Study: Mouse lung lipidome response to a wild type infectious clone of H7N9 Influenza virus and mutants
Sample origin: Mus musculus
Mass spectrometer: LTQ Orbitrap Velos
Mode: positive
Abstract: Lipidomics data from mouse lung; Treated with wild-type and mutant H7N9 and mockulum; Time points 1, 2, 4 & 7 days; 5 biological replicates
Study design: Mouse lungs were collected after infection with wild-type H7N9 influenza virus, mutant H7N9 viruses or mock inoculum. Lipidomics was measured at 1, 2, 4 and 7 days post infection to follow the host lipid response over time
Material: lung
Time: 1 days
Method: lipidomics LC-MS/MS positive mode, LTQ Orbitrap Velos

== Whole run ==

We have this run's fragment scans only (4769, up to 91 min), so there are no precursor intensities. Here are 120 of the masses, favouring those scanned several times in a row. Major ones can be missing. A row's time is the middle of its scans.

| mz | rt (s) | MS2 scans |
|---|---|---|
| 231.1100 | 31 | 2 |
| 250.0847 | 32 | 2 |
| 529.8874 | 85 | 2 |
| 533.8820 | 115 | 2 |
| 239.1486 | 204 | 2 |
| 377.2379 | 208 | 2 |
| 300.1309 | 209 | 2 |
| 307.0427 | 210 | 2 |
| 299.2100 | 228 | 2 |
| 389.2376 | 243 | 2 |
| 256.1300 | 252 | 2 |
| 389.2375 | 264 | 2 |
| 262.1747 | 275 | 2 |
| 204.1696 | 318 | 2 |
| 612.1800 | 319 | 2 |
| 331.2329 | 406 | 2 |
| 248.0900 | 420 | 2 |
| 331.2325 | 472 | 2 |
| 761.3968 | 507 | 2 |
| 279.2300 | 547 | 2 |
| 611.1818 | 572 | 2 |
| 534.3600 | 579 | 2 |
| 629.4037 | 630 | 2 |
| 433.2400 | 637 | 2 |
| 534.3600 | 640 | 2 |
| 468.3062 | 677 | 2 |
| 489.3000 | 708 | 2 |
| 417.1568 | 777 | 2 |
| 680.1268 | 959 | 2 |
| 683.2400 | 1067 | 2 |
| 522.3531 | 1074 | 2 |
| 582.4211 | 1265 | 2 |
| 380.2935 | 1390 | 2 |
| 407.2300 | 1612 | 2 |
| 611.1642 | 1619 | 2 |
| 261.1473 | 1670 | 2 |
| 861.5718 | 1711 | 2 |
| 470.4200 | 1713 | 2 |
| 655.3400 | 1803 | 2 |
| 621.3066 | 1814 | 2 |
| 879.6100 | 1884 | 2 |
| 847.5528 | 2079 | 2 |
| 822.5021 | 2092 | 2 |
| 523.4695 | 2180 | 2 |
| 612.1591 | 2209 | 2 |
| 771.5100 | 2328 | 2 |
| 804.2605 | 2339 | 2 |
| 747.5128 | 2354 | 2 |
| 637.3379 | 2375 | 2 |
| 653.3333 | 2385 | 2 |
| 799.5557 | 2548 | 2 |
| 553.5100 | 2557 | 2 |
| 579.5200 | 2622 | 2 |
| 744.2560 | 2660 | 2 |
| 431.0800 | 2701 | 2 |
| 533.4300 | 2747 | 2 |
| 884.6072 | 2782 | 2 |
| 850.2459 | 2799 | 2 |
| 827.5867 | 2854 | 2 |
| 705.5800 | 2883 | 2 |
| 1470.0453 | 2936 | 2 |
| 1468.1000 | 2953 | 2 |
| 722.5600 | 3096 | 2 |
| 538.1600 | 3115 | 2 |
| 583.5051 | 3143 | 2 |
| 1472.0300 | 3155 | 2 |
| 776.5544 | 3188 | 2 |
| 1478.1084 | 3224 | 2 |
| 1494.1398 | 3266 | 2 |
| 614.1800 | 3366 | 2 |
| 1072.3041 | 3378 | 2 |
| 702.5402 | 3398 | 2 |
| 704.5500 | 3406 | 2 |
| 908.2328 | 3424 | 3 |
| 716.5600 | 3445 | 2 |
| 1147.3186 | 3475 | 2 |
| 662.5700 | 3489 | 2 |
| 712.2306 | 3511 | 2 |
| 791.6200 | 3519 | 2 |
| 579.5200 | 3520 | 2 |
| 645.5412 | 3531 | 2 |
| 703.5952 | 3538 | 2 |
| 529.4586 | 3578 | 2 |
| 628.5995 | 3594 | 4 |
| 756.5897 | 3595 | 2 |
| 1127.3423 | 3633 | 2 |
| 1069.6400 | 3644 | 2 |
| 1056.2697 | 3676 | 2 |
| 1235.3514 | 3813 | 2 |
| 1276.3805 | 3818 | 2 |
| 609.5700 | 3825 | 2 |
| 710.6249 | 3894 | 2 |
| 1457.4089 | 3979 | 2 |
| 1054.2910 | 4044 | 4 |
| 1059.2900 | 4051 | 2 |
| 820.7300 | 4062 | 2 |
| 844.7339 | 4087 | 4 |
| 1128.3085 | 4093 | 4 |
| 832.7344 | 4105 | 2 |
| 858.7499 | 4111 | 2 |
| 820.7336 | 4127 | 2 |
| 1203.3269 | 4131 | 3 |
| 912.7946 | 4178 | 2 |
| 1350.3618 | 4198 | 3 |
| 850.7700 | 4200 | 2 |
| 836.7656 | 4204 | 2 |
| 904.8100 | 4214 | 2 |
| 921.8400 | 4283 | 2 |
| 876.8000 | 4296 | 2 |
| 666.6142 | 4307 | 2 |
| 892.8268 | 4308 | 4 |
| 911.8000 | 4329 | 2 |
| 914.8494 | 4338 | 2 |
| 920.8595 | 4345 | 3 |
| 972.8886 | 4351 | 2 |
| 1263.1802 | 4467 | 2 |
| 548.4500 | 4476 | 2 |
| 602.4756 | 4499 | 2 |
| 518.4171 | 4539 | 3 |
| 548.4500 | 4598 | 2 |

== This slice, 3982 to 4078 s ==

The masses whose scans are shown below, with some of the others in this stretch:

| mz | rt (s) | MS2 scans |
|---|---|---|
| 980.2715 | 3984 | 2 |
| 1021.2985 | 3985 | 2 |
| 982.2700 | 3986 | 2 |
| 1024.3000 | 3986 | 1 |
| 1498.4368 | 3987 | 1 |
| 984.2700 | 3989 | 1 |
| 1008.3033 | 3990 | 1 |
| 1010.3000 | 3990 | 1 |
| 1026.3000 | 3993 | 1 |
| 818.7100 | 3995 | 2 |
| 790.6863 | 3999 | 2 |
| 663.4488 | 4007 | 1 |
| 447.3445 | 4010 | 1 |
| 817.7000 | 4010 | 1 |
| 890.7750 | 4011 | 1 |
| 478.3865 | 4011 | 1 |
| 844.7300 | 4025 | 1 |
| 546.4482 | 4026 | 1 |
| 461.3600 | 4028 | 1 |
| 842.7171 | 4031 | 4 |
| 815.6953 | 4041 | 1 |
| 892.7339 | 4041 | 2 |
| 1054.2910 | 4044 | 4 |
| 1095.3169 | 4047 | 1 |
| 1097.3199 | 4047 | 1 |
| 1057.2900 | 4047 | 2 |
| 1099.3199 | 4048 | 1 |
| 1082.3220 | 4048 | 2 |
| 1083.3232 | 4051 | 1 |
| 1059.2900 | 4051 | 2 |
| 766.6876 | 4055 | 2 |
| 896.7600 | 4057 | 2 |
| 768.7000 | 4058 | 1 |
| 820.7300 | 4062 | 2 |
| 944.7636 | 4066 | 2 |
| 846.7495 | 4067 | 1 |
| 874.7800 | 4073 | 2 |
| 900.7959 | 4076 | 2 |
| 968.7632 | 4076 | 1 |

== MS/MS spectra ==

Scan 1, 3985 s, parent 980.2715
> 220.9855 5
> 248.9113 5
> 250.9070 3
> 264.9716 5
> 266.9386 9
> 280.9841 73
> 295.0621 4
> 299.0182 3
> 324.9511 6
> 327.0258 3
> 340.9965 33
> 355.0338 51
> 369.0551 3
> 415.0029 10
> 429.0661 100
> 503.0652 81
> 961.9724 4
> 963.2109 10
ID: Likely siloxane background ion. A better scan would help confirm this.

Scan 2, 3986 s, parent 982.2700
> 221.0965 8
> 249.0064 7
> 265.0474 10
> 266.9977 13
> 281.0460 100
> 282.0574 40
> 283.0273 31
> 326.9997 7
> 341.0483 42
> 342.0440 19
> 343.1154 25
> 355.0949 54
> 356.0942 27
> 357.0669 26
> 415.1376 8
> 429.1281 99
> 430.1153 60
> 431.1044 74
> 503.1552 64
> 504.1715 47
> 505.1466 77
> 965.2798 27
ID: Likely siloxane background ion. A better scan would help confirm this.

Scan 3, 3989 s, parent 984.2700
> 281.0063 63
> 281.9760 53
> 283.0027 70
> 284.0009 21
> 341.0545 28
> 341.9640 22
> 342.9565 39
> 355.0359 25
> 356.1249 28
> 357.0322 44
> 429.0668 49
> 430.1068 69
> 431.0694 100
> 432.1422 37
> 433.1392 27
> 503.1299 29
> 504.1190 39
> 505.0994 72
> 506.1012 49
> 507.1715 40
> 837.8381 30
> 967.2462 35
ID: Likely siloxane background ion. A better scan would help confirm this.

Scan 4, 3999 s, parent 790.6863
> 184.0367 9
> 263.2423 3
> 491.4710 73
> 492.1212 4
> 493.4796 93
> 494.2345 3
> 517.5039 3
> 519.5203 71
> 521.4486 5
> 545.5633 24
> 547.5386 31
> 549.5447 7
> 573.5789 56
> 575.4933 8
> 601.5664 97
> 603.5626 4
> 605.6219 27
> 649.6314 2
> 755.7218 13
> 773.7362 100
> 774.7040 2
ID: Ion formula probably C49H92NO6+.

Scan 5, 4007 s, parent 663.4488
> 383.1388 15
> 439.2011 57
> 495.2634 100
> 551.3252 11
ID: Likely Tris(2,4-di-tert-butylphenyl)phosphate, CC(C)(C)c1ccc(OP(=O)(Oc2ccc(C(C)(C)C)cc2C(C)(C)C)Oc2ccc(C(C)(C)C)cc2C(C)(C)C)c(C(C)(C)C)c1 or a close isomer (C42H63O4P, [M+H]+). Class: Organic phosphoric acids and derivatives.
Candidates for C42H63O4P [M+H]+, with the chance of each:
- 0.43 Tris(2,4-di-tert-butylphenyl)phosphate, CC(C)(C)c1ccc(OP(=O)(Oc2ccc(C(C)(C)C)cc2C(C)(C)C)Oc2ccc(C(C)(C)C)cc2C(C)(C)C)c(C(C)(C)C)c1
- 0.03 tris(3,5-ditert-butylphenyl) phosphate, CC(C)(C)c1cc(OP(=O)(Oc2cc(C(C)(C)C)cc(C(C)(C)C)c2)Oc2cc(C(C)(C)C)cc(C(C)(C)C)c2)cc(C(C)(C)C)c1
- 0.54 none of these
Peaks:
- 383.1388: C22H24O4P+
- 439.2011: C26H32O4P+
- 495.2634: C30H40O4P+ loss of C12H24
- 551.3252: C34H48O4P+ loss of C8H16

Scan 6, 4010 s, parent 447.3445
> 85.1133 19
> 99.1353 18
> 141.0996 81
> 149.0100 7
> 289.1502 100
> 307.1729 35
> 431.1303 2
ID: Ion formula probably C28H47O4+. A better scan would help confirm this. Much of the strong signal is not assigned to this ion.

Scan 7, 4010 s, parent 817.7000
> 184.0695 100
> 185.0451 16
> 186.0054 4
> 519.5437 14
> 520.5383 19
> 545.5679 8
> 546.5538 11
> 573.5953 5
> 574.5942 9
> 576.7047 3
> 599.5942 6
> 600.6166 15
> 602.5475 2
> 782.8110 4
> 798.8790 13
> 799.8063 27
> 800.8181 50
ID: Ion formula probably C47H96N2O6P+. The selected precursor is its M+2 isotope peak.

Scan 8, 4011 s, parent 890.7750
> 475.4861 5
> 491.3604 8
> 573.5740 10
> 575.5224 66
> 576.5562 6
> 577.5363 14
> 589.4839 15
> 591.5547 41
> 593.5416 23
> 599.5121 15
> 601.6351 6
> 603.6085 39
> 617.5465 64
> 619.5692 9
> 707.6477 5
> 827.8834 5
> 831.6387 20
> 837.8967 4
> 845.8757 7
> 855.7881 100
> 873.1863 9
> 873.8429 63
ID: Ion formula C55H104NO7+; adduct and structure open. A better scan would help confirm this.

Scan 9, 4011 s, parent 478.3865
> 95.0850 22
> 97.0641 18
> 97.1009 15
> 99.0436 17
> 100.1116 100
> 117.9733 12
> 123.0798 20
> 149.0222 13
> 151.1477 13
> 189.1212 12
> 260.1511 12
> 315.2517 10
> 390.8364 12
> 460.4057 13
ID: Ion formula probably C29H52NO4+.
Peaks:
- 95.0850: C7H11+
- 97.0641: C6H9O+
- 97.1009: C7H13+
- 99.0436: C5H7O2+
- 100.1116: C6H14N+
- 123.0798: C8H11O+
- 149.0222: C8H5O3+
- 151.1477: C11H19+
- 315.2517: C18H35O4+ loss of C11H17N

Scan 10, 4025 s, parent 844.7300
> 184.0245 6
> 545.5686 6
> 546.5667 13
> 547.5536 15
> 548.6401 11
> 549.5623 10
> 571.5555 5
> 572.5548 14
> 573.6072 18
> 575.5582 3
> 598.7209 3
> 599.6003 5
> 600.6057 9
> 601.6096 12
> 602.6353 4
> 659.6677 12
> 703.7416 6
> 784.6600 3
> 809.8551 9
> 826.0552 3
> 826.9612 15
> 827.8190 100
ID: Ion formula probably C53H98NO6+. A better scan would help confirm this. Much of the strong signal is not assigned to this ion.

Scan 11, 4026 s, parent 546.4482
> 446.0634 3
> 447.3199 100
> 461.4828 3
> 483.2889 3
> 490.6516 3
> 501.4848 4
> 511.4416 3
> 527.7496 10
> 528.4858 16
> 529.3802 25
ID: Ion formula probably C34H60NO4+. A better scan would help confirm this. Much of the strong signal is not assigned to this ion.

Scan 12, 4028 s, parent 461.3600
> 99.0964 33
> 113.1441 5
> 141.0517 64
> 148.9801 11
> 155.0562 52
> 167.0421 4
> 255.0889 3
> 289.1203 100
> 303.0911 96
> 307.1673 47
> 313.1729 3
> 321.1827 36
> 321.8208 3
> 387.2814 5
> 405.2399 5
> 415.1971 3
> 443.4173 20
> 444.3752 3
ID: Ion formula C29H49O4+; adduct and structure open. A better scan would help confirm this. Much of the strong signal is not assigned to this ion.

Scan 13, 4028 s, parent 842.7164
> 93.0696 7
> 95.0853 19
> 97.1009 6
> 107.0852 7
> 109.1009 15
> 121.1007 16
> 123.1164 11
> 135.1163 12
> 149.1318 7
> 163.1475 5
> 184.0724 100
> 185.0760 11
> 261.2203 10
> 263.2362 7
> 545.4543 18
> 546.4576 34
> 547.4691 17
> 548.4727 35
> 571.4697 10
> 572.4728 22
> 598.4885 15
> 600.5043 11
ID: By mass alone: 163.1475 C12H19+, 149.1318 C11H17+, 135.1163 C10H15+, 123.1164 C9H15+, 121.1007 C9H13+, 109.1009 C8H13+, 107.0852 C8H11+, 97.1009 C7H13+, 95.0853 C7H11+, 93.0696 C7H9+. No confident formula. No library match.

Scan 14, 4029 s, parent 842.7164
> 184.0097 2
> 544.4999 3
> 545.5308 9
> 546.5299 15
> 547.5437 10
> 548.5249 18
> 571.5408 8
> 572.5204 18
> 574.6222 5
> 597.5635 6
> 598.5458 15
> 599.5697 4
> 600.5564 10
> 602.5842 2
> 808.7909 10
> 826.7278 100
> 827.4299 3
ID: Ion formula C53H96NO6+; adduct and structure open. A better scan would help confirm this.

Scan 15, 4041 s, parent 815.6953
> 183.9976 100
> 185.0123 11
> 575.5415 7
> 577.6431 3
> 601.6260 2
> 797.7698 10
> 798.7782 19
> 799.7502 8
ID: Ion formula C47H96N2O6P+; adduct and structure open. A better scan would help confirm this. Much of the strong signal is not assigned to this ion.

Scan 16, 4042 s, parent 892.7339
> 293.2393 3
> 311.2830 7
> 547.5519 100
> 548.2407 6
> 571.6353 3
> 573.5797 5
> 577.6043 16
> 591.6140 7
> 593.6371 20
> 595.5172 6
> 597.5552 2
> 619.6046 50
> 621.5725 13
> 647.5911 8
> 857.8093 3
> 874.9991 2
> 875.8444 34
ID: Ion formula probably C57H98NO6+.

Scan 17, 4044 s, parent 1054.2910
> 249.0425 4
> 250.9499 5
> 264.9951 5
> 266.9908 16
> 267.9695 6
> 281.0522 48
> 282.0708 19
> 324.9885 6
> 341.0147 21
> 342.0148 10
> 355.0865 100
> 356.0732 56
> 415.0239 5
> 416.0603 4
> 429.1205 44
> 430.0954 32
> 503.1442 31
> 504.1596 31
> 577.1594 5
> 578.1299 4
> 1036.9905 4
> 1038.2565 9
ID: Likely siloxane background ion. A better scan would help confirm this.

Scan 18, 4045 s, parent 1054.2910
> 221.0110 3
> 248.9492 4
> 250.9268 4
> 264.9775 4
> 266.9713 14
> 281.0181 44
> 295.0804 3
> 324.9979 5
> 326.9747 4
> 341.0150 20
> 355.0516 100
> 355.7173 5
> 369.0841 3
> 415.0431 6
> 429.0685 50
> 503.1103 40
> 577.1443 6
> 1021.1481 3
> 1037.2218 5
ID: Likely siloxane background ion. A better scan would help confirm this.

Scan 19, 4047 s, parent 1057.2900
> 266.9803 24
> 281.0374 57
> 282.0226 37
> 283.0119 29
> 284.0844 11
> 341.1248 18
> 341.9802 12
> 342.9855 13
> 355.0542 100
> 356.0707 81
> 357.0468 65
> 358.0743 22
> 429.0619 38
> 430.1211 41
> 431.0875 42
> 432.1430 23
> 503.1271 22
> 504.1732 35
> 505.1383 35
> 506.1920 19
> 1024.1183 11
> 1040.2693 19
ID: Likely siloxane background ion. A better scan would help confirm this.

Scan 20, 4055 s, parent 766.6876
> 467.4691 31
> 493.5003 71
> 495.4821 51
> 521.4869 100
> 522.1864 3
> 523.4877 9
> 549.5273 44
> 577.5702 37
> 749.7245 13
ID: Ion formula C47H92NO6+; adduct and structure open. A better scan would help confirm this.

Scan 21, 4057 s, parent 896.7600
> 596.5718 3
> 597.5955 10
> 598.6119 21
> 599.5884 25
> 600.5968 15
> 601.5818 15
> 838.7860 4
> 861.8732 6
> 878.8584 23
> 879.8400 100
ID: Ion formula probably C57H102NO6+. A better scan would help confirm this. Much of the strong signal is not assigned to this ion.

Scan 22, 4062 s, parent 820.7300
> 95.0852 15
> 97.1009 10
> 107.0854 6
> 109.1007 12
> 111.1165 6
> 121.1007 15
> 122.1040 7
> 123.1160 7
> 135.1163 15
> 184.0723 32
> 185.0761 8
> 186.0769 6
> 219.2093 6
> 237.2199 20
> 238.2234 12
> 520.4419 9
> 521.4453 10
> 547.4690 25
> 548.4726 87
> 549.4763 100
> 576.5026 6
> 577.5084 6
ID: By mass alone: 135.1163 C10H15+, 123.1160 C9H15+, 121.1007 C9H13+, 111.1165 C8H15+, 109.1007 C8H13+, 107.0854 C8H11+, 97.1009 C7H13+, 95.0852 C7H11+. No confident formula. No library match.

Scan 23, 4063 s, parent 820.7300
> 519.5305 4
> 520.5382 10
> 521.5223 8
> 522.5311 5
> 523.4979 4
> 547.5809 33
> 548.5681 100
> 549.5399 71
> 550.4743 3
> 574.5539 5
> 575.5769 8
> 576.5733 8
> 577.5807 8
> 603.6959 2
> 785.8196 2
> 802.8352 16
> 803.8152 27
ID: Ion formula probably C51H98NO6+. A better scan would help confirm this. Much of the strong signal is not assigned to this ion.

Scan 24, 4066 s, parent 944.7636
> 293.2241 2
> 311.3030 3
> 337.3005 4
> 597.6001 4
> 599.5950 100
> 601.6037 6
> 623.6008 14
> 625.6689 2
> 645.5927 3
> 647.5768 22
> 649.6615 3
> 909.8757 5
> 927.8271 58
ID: Ion formula probably C61H102NO6+.
Peaks:
- 599.5950: C38H79O4+
- 623.6008: C43H77NO+•
- 647.5768: C45H75O2+

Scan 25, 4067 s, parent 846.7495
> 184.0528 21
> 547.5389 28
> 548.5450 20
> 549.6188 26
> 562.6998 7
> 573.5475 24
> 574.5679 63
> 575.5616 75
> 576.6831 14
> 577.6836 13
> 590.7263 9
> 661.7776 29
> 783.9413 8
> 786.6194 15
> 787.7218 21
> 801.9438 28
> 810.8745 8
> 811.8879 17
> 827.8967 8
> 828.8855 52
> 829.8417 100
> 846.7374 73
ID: Ion formula probably C53H100NO6+. A better scan would help confirm this.

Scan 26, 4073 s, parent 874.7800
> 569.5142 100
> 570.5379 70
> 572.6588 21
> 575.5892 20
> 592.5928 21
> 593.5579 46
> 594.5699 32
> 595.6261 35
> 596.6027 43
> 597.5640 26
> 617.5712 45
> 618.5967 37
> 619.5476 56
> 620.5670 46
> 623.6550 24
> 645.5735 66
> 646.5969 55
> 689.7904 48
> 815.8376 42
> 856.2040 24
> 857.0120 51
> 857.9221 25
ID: Ion formula probably C55H104NO6+.

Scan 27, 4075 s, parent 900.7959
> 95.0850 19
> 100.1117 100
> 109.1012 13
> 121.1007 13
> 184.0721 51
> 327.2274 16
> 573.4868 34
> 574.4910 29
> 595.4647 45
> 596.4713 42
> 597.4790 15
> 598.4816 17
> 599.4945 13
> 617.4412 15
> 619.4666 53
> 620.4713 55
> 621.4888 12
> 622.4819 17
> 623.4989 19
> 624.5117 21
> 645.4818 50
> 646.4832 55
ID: By mass alone: 121.1007 C9H13+, 109.1012 C8H13+, 100.1117 C6H14N+, 95.0850 C7H11+. No confident formula. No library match.

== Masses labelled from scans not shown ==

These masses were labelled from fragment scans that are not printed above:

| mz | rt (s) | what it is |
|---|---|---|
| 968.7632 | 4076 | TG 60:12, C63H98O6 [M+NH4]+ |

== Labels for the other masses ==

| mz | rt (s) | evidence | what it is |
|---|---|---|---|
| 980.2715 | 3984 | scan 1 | probably a siloxane background ion |
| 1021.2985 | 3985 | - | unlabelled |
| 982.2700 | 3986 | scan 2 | probably a siloxane background ion |
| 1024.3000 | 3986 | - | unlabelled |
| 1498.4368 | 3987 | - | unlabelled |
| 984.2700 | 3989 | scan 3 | probably a siloxane background ion |
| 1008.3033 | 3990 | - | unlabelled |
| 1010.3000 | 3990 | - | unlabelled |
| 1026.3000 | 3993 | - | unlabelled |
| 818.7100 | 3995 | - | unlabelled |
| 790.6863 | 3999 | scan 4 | tentatively C49H92NO6+ |
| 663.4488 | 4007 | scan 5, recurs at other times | likely Tris(2,4-di-tert-butylphenyl)phosphate or an isomer, C42H63O4P [M+H]+, usually a lab contaminant (perhaps background, or a peak's tail) |
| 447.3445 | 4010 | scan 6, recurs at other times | tentatively C28H47O4+ (the spectrum may be mixed) (perhaps background, or a peak's tail) |
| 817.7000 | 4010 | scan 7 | perhaps an isotope peak of C47H96N2O6P+ |
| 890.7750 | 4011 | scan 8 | probably C55H104NO7+ |
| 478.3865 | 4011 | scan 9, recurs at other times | tentatively C29H52NO4+ (perhaps background, or a peak's tail) |
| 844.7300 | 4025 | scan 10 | tentatively C53H98NO6+ (the spectrum may be mixed) |
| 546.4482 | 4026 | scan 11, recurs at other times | tentatively C34H60NO4+ (the spectrum may be mixed) (perhaps background, or a peak's tail) |
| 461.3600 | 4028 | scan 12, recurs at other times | probably C29H49O4+ (the spectrum may be mixed) (perhaps background, or a peak's tail) |
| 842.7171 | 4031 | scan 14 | probably C53H96NO6+ |
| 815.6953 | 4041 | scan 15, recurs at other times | probably C47H96N2O6P+ (the spectrum may be mixed) (perhaps background, or a peak's tail) |
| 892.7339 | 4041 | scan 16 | tentatively C57H98NO6+ |
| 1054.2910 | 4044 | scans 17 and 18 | probably a siloxane background ion |
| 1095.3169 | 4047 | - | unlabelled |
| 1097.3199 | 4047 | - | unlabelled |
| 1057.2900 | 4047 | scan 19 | probably a siloxane background ion |
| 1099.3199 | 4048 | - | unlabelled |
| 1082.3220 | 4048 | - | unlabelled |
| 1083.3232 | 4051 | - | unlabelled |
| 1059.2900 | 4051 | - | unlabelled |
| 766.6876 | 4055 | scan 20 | probably C47H92NO6+ |
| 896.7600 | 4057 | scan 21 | tentatively C57H102NO6+ (the spectrum may be mixed) |
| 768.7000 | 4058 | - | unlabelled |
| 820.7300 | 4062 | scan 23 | tentatively C51H98NO6+ (the spectrum may be mixed) |
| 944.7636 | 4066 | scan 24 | tentatively C61H102NO6+ |
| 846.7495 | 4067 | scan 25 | tentatively C53H100NO6+ |
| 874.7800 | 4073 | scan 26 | tentatively C55H104NO6+ |
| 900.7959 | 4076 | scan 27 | unlabelled |